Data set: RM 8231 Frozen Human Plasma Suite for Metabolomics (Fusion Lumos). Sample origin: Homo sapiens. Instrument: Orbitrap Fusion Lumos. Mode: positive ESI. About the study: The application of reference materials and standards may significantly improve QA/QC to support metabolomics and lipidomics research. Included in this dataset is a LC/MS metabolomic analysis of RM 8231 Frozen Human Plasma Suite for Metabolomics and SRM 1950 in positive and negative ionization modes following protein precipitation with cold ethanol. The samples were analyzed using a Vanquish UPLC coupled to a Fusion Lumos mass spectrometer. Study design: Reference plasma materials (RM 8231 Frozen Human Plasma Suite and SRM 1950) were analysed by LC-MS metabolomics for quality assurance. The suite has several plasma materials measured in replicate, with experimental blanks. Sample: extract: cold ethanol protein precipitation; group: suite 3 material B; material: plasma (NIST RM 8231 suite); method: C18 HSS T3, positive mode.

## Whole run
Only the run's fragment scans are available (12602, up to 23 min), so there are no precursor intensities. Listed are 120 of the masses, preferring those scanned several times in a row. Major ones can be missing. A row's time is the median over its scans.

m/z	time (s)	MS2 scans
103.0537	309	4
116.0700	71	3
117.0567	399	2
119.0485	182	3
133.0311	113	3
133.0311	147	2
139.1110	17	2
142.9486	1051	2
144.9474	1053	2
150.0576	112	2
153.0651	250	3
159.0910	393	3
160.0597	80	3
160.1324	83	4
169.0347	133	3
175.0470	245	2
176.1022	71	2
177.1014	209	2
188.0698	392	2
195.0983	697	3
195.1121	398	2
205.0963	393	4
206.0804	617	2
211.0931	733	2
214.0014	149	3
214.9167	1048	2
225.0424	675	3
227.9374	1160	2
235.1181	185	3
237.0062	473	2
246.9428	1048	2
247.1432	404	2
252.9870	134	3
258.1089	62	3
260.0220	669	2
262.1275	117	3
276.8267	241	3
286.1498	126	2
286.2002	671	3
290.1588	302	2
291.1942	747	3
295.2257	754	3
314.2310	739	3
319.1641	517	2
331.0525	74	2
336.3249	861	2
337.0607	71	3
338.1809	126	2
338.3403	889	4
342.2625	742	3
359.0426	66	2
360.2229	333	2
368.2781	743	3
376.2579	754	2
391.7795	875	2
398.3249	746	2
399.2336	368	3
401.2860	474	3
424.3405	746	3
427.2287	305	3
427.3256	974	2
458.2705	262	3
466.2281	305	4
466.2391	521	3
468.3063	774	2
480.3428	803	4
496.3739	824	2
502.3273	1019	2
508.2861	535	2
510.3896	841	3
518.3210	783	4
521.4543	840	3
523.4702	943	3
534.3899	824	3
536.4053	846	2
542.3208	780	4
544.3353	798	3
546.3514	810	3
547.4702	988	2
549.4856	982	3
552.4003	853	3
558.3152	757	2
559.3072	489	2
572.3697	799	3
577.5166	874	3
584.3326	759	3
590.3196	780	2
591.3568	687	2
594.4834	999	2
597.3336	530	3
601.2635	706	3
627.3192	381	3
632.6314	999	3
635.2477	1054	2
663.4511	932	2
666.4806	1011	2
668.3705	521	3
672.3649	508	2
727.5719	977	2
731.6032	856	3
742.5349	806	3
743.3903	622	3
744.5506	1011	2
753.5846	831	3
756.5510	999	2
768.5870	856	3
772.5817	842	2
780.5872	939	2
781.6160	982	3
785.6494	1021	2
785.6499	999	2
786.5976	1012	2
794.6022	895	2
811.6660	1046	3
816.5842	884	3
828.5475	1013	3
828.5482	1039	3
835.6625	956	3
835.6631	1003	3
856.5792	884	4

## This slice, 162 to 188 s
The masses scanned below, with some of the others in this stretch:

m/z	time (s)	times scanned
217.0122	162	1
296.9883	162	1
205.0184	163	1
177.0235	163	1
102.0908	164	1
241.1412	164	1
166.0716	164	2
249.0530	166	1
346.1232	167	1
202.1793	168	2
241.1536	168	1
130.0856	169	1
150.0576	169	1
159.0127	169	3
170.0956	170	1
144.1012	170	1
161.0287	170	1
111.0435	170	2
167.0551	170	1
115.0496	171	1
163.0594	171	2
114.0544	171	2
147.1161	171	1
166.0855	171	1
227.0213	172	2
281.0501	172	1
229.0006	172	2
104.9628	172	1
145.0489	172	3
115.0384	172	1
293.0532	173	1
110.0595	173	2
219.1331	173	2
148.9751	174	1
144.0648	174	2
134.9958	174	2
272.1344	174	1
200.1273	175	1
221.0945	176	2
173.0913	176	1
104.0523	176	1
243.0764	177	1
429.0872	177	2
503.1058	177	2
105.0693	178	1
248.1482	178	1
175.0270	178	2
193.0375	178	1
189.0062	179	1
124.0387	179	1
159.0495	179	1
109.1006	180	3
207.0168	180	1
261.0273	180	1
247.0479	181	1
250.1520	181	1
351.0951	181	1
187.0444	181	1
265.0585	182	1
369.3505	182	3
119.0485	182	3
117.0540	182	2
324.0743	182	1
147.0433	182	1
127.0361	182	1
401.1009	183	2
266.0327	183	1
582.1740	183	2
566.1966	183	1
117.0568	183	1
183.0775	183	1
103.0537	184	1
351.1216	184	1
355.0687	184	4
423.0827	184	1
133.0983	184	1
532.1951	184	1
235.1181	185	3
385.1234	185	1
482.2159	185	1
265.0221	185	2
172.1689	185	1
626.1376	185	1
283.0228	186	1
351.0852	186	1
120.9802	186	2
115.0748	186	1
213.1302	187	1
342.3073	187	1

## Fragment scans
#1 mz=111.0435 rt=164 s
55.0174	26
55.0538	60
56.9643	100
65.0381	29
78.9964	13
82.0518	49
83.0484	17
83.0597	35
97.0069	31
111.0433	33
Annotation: Ion C6H7O2+, likely [M+H]+ of C6H6O2; structure open.

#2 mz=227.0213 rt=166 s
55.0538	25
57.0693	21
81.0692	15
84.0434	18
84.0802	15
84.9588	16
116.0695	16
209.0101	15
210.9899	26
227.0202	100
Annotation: Neutral losses: H2O to 209.0101. Low-mass fragments fit 84.0434 C4H6NO+, 57.0693 C4H9+, 55.0538 C4H7+. Commonly read as 84.0434 (glutamate or glutamine fragment), though other structures fit. No confident formula. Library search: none.

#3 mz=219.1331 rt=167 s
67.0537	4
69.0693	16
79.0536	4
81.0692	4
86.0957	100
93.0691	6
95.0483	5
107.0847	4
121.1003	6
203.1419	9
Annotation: Ion C9H19N2O4+, likely [M+H]+ of C9H18N2O4; structure open. Confidence 1.00. Likely class: Carboxylic acids and derivatives.
Structure candidates for C9H18N2O4 [M+H]+, most likely first:
  isoleucylserine, CCC(C)C(N)C(=O)NC(CO)C(=O)O 0.18
  none of these 0.82
Peak assignments:
  69.0693: C5H9+
  79.0536: C6H7+
  86.0957: C5H12N+
  93.0691: C7H9+
  95.0483: C6H7O+
  107.0847: C8H11+

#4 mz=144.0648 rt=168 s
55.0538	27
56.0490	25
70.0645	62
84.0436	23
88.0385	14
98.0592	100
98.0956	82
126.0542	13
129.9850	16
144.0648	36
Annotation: The ion is C6H10NO3+. Confidence 0.95.
Peak assignments:
  55.0538: C4H7+
  56.0490: C3H6N+
  70.0645: C4H8N+
  84.0436: C4H6NO+
  88.0385: C3H6NO2+
  98.0592: C5H8NO+
  126.0542: C6H8NO2+
  144.0648: C6H10NO3+ precursor

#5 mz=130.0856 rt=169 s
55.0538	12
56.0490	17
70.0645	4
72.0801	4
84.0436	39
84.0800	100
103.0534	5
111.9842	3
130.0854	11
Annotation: The ion is C6H12NO2+. Confidence 1.00.
Peak assignments:
  55.0538: C4H7+
  56.0490: C3H6N+
  70.0645: C4H8N+
  84.0436: C4H6NO+
  84.0800: C5H10N+
  130.0854: C6H12NO2+ precursor

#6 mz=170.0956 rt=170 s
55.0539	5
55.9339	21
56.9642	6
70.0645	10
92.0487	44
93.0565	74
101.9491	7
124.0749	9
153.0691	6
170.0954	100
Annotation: The ion is C12H12N+. Confidence 1.00. Likely class: Benzene and substituted derivatives.
Peak assignments:
  55.0539: C4H7+
  70.0645: C4H8N+
  92.0487: C6H6N+
  93.0565: C6H7N+•
  153.0691: C12H9+
  170.0954: C12H12N+ precursor

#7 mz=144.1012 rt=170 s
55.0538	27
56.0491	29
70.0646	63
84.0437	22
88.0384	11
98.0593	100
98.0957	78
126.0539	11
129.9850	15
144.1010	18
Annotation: The ion is C7H14NO2+. Confidence 0.99.
Peak assignments:
  55.0538: C4H7+
  56.0491: C3H6N+
  70.0646: C4H8N+
  84.0437: C4H6NO+
  88.0384: C3H6NO2+
  98.0593: C5H8NO+
  98.0957: C6H12N+
  144.1010: C7H14NO2+ precursor

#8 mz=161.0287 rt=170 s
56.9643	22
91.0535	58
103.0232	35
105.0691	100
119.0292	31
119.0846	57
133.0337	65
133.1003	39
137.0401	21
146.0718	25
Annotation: Neutral losses: CO to 133.0337. No confident formula. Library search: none.

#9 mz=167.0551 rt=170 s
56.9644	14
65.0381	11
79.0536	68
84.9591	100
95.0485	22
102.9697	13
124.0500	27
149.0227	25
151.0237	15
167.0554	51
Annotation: Neutral losses: HNCO to 124.0500. Low-mass fragments fit 124.0500 C5H6N3O+, 95.0485 C6H7O+. No confident formula. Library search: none.

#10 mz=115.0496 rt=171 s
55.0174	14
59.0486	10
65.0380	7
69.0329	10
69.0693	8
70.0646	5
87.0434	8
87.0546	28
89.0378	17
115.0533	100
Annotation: Neutral losses: CO to 87.0546. Low-mass fragments fit 87.0546 C3H7N2O+, 87.0434 C4H7O2+, 69.0329 C4H5O+, 65.0380 C5H5+, 59.0486 C3H7O+, 55.0174 C3H3O+. No confident formula. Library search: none.

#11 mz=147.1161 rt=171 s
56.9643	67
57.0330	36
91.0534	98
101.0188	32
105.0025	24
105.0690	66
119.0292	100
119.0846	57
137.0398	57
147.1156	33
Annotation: The ion is C11H15+. Much of the strong signal is not assigned to this ion.

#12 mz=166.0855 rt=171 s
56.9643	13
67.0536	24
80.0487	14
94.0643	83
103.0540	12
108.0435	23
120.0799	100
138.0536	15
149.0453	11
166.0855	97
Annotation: The ion is C9H12NO2+. Confidence 0.99.
Structure candidates for C9H13NO3 [M+H-H2O]+, most likely first:
  5-(hydroxymethyl)-1-(3-hydroxypropyl)pyrrole-2-carbaldehyde, O=Cc1ccc(CO)n1CCCO (in silico) 0.06
  CC(O)Cn1c(C=O)ccc1CO (in silico) 0.04
  none of these 0.90
Peak assignments:
  67.0536: C5H7+
  80.0487: C5H6N+
  94.0643: C6H8N+
  103.0540: C8H7+
  108.0435: C6H6NO+
  120.0799: C8H10N+
  138.0536: C7H8NO2+
  166.0855: C9H12NO2+ precursor

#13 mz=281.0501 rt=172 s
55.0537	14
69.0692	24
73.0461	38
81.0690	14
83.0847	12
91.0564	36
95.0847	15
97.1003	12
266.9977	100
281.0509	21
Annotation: Reads as siloxane background ion. Confidence 0.95.

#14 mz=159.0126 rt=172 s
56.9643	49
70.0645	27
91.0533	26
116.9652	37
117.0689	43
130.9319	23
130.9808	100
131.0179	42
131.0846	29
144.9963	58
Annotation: Neutral losses: CO to 131.0179, C2H4 to 130.9808, C3H6 to 116.9652. No confident formula. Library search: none.

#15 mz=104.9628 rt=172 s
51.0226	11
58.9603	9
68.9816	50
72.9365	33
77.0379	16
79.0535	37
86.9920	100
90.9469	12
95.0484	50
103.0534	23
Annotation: Neutral losses: CH4O to 72.9365. No confident formula. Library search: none.

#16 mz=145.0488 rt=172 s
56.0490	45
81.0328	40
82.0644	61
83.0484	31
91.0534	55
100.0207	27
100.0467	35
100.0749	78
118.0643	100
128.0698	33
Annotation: Neutral losses: CH2O2 + H2O to 81.0328. Low-mass fragments fit 91.0534 C7H7+, 83.0484 C5H7O+, 82.0644 C5H8N+, 81.0328 C5H5O+. Commonly read as 91.0534 (benzyl or tropylium), though other structures fit. No confident formula. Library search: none.

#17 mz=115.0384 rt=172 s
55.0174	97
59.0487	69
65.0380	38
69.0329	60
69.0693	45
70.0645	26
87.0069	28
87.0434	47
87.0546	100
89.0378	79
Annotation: Neutral losses: CO to 87.0434, C2H4 to 87.0069, CH2O2 to 69.0329, C2H4O2 to 55.0174. Low-mass fragments fit 87.0434 C4H7O2+, 87.0069 C3H3O3+, 69.0329 C4H5O+, 65.0380 C5H5+, 59.0487 C3H7O+, 55.0174 C3H3O+. No confident formula. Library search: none.

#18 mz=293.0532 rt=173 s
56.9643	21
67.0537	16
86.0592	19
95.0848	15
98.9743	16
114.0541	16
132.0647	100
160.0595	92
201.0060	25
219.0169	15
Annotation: Probably not a sample metabolite as such: calcium adduct ion, CaC9H17O8+. A better scan would help confirm this. Confidence 0.94.

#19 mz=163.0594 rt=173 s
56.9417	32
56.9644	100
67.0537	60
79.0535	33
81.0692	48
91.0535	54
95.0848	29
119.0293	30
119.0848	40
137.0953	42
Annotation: Best ion formula, uncertain: C6H11O5+. Much of the strong signal is not assigned to this ion.

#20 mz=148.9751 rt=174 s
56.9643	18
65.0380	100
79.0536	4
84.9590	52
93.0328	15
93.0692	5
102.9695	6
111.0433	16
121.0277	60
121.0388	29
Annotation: Neutral losses: CH2O2 + H2O to 84.9590. No confident formula. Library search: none.

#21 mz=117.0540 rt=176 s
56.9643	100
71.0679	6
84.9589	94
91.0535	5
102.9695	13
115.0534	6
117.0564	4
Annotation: Best ion formula, uncertain: C5H9O3+. This spectrum alone may not be enough to confirm it. Much of the strong signal is not assigned to this ion.

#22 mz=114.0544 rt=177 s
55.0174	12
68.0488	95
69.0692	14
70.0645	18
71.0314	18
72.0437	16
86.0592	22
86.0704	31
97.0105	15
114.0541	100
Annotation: Ion C5H8NO2+, likely [M+H]+ of C5H7NO2; structure open. Confidence 0.87.
Peak assignments:
  55.0174: C3H3O+
  68.0488: C4H6N+
  70.0645: C4H8N+
  72.0437: C3H6NO+
  86.0592: C4H8NO+
  114.0541: C5H8NO2+ precursor

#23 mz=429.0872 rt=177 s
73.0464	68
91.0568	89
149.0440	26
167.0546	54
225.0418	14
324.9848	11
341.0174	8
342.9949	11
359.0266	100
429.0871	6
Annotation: Reads as siloxane background ion. Confidence 0.95.

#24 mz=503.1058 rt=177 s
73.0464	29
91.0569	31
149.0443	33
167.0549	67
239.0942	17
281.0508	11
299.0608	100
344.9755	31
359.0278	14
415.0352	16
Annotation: Low-mass fragments fit 167.0549 C6H7N4O2+, 149.0443 C6H5N4O+. No confident formula. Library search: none.

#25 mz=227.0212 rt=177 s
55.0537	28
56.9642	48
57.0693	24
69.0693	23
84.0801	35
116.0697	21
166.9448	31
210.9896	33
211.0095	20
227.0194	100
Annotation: Low-mass fragments fit 69.0693 C5H9+, 57.0693 C4H9+, 55.0537 C4H7+. No confident formula. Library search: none.

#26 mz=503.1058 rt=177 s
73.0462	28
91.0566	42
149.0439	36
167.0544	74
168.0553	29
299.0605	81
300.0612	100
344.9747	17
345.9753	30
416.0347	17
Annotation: Reads as siloxane background ion. Confidence 0.95.

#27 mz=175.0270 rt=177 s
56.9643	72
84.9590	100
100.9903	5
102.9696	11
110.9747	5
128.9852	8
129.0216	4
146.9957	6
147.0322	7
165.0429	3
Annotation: Probably not a sample metabolite as such: calcium adduct ion, CaC5H11O4+. Confidence 0.71.

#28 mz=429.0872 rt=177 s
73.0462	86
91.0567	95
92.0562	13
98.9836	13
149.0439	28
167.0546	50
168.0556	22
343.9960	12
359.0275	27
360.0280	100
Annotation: Reads as siloxane background ion. A better scan would help confirm this. Confidence 0.93.

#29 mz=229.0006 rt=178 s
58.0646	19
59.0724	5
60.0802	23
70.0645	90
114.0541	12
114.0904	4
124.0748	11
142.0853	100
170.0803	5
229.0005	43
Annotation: No confident formula. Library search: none.

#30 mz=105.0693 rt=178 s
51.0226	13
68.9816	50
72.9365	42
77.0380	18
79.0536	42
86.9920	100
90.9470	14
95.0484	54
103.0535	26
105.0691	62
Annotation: Best ion formula, uncertain: C8H9+.

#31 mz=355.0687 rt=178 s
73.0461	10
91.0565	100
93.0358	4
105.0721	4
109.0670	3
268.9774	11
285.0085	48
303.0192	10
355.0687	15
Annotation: Reads as siloxane background ion. Confidence 0.95.

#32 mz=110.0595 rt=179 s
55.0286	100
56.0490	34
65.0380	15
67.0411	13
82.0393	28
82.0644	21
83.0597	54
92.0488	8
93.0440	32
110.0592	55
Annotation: Ion C6H8NO+, likely [M+H]+ of C6H7NO; structure open.

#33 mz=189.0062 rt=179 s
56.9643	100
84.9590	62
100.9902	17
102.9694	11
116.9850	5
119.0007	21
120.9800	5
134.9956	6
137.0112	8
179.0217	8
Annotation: Probably not a sample metabolite as such: calcium adduct ion, CaC5H9O5+. Confidence 0.97.

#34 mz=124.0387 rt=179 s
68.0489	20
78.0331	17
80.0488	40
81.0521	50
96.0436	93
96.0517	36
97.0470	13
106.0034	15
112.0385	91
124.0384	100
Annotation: Ion C6H6NO2+, likely [M+H]+ of C6H5NO2; structure open. Confidence 0.80.
Peak assignments:
  68.0489: C4H6N+
  78.0331: C5H4N+
  80.0488: C5H6N+
  96.0436: C5H6NO+
  124.0384: C6H6NO2+ precursor

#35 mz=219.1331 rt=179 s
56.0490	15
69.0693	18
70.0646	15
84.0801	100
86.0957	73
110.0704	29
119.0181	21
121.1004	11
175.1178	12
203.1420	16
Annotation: Best ion formula, uncertain: C9H19N2O4+. Confidence 0.80.
Peak assignments:
  56.0490: C3H6N+
  69.0693: C5H9+
  70.0646: C4H8N+
  84.0801: C5H10N+
  86.0957: C5H12N+

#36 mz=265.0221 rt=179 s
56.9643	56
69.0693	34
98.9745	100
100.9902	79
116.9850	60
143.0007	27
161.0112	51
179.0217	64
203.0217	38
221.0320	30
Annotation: Neutral losses: CO2 to 221.0320, C3H2O3 to 179.0217. No confident formula. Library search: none.

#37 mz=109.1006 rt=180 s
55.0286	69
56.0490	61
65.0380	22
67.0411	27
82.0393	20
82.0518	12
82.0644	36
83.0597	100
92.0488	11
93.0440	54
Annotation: The ion is C8H13+. A better scan would help confirm this. Much of the strong signal is not assigned to this ion.

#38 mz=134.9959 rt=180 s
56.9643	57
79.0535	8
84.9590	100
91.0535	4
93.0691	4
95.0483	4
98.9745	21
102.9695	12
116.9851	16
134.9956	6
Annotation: Probably not a sample metabolite as such: calcium adduct ion, CaC2H7O4+. Confidence 0.78.

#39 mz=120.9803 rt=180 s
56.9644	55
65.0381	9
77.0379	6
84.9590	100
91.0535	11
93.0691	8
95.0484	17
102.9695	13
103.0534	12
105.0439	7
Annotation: Probably not a sample metabolite as such: calcium adduct ion, CaCH5O4+. Confidence 0.56.

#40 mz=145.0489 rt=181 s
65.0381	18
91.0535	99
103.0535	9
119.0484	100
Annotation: The ion is C6H9O4+. A better scan would help confirm this. Much of the strong signal is not assigned to this ion.

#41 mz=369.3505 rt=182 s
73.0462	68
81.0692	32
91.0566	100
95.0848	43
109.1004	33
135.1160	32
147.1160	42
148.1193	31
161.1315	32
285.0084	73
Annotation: The ion is C27H45+. Confidence 0.98. Likely class: Steroids and steroid derivatives. A better scan would help confirm this.
Structure candidates, most likely first:
  Cholestan-3-One, CC(C)CCCC(C)C1CCC2C3CCC4CC(=O)CCC4(C)C3CCC12C as [M+H-H2O]+ 0.16
  5-beta-cholestan-3-beta,6-beta-diol, CC(C)CCCC(C)C1CCC2C3CC(O)C4CC(O)CCC4(C)C3CCC12C as [M+H-2H2O]+ 0.06
  5beta-cholestane-3alpha,7alpha-diol, CC(C)CCCC(C)C1CCC2C3C(O)CC4CC(O)CCC4(C)C3CCC12C as [M+H-2H2O]+ 0.06
  5alpha-Hydroxycholesterol, CC(C)CCCC(C)C1CCC2C3CCC4(O)CC(O)CCC4(C)C3CCC12C as [M+H-2H2O]+ 0.05
  CC(C)CCCC(C)C1CCC2C3CCC4CC(O)CC(O)C4(C)C3CCC12C as [M+H-2H2O]+ 0.05
  none of these 0.62
Peak assignments:
  81.0692: C6H9+
  95.0848: C7H11+
  109.1004: C8H13+
  135.1160: C10H15+
  147.1160: C11H15+
  161.1315: C12H17+

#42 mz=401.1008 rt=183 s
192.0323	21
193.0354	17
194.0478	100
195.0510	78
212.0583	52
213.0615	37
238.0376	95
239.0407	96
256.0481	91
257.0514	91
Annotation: Probably not a sample metabolite as such: calcium adduct ion, CaC18H21N2O6+. Confidence 0.50.

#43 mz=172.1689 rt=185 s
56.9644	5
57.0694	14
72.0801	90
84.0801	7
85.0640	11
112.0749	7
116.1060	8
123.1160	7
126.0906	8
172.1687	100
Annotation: Tentative: 1,2,2,6,6-Pentamethylpiperidin-4-ol (C10H21NO, [M+H]+), CN1C(C)(C)CC(O)CC1(C)C, or a close isomer.
Peak assignments:
  57.0694: C4H9+
  72.0801: C4H10N+
  85.0640: C5H9O+
  116.1060: C6H14NO+
  123.1160: C9H15+
  172.1687: C10H22NO+ precursor

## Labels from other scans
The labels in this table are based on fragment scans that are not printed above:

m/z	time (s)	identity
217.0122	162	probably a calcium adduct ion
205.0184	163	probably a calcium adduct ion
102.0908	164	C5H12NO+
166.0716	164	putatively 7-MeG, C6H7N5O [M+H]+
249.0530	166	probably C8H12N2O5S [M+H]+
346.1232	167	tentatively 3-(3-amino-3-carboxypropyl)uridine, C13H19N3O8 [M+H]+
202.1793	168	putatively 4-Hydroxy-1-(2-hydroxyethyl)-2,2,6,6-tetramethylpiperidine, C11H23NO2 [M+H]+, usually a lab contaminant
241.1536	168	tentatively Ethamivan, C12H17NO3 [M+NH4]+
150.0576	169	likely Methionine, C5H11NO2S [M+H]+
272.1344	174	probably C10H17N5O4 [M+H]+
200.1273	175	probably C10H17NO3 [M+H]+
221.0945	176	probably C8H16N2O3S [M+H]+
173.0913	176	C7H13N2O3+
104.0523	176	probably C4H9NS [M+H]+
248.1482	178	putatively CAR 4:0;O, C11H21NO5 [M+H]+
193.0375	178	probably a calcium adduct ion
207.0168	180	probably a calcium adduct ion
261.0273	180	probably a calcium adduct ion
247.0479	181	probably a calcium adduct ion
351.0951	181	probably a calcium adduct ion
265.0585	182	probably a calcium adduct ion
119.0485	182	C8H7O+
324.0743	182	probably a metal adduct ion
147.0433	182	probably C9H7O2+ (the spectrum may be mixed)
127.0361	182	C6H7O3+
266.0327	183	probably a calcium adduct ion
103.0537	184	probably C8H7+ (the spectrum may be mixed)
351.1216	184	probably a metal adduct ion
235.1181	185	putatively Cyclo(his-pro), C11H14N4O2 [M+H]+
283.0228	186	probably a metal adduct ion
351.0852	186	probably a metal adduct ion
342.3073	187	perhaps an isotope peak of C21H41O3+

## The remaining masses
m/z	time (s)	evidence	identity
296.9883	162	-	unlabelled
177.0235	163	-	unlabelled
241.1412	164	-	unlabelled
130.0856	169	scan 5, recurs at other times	C6H12NO2+ (perhaps background, or a peak's tail)
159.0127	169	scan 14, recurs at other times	unlabelled (perhaps background, or a peak's tail)
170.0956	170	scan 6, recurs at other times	C12H12N+ (perhaps background, or a peak's tail)
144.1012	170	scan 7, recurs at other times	C7H14NO2+ (perhaps background, or a peak's tail)
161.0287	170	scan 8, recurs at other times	unlabelled (perhaps background, or a peak's tail)
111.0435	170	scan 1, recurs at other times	probably C6H6O2 [M+H]+ (perhaps background, or a peak's tail)
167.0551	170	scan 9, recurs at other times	unlabelled (perhaps background, or a peak's tail)
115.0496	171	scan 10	unlabelled
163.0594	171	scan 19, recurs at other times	tentatively C6H11O5+ (the spectrum may be mixed) (perhaps background, or a peak's tail)
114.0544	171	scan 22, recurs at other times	probably C5H7NO2 [M+H]+ (perhaps background, or a peak's tail)
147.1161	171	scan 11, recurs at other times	probably C11H15+ (the spectrum may be mixed) (perhaps background, or a peak's tail)
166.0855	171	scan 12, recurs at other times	C9H12NO2+ (perhaps background, or a peak's tail)
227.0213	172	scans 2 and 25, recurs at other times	unlabelled (perhaps background, or a peak's tail)
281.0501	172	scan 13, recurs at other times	probably a siloxane background ion (perhaps background, or a peak's tail)
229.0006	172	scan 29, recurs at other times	unlabelled (perhaps background, or a peak's tail)
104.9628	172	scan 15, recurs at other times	unlabelled (perhaps background, or a peak's tail)
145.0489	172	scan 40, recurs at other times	probably C6H9O4+ (the spectrum may be mixed) (perhaps background, or a peak's tail)
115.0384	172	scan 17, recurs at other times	unlabelled (perhaps background, or a peak's tail)
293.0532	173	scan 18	probably a calcium adduct ion
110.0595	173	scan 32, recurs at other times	probably C6H7NO [M+H]+ (perhaps background, or a peak's tail)
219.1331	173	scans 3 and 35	probably C9H18N2O4 [M+H]+
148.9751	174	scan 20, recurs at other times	unlabelled (perhaps background, or a peak's tail)
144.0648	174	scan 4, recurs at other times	C6H10NO3+ (perhaps background, or a peak's tail)
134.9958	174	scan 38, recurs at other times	probably a calcium adduct ion (perhaps background, or a peak's tail)
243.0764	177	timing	probably [M+Na]+ of the molecule that gives 221.0945 (C8H16N2O3S)
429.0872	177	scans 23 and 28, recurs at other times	probably a siloxane background ion (perhaps background, or a peak's tail)
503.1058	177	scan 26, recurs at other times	probably a siloxane background ion (perhaps background, or a peak's tail)
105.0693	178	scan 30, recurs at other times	tentatively C8H9+ (perhaps background, or a peak's tail)
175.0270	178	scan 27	probably a calcium adduct ion
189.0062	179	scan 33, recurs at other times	probably a calcium adduct ion (perhaps background, or a peak's tail)
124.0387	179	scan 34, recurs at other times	probably C6H5NO2 [M+H]+ (perhaps background, or a peak's tail)
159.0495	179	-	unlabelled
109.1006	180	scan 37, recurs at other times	probably C8H13+ (the spectrum may be mixed) (perhaps background, or a peak's tail)
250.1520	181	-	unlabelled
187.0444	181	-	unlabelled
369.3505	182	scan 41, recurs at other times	probably C27H45+ (perhaps background, or a peak's tail)
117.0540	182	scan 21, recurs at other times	tentatively C5H9O3+ (the spectrum may be mixed) (perhaps background, or a peak's tail)
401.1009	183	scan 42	probably a calcium adduct ion
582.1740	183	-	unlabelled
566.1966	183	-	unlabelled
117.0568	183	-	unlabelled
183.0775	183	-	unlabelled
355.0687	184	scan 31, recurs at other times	probably a siloxane background ion (perhaps background, or a peak's tail)
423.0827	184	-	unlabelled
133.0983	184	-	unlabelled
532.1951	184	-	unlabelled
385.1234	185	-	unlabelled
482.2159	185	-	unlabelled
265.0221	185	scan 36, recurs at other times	unlabelled (perhaps background, or a peak's tail)
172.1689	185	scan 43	tentatively 1,2,2,6,6-Pentamethylpiperidin-4-ol or an isomer, C10H21NO [M+H]+, usually a lab contaminant
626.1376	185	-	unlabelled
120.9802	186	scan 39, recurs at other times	probably a calcium adduct ion (perhaps background, or a peak's tail)
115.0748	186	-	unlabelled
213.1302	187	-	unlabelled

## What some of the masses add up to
- At 176 s, 2 masses probably come from one molecule, C8H16N2O3S: 221.0945 [M+H]+ and 243.0764 [M+Na]+.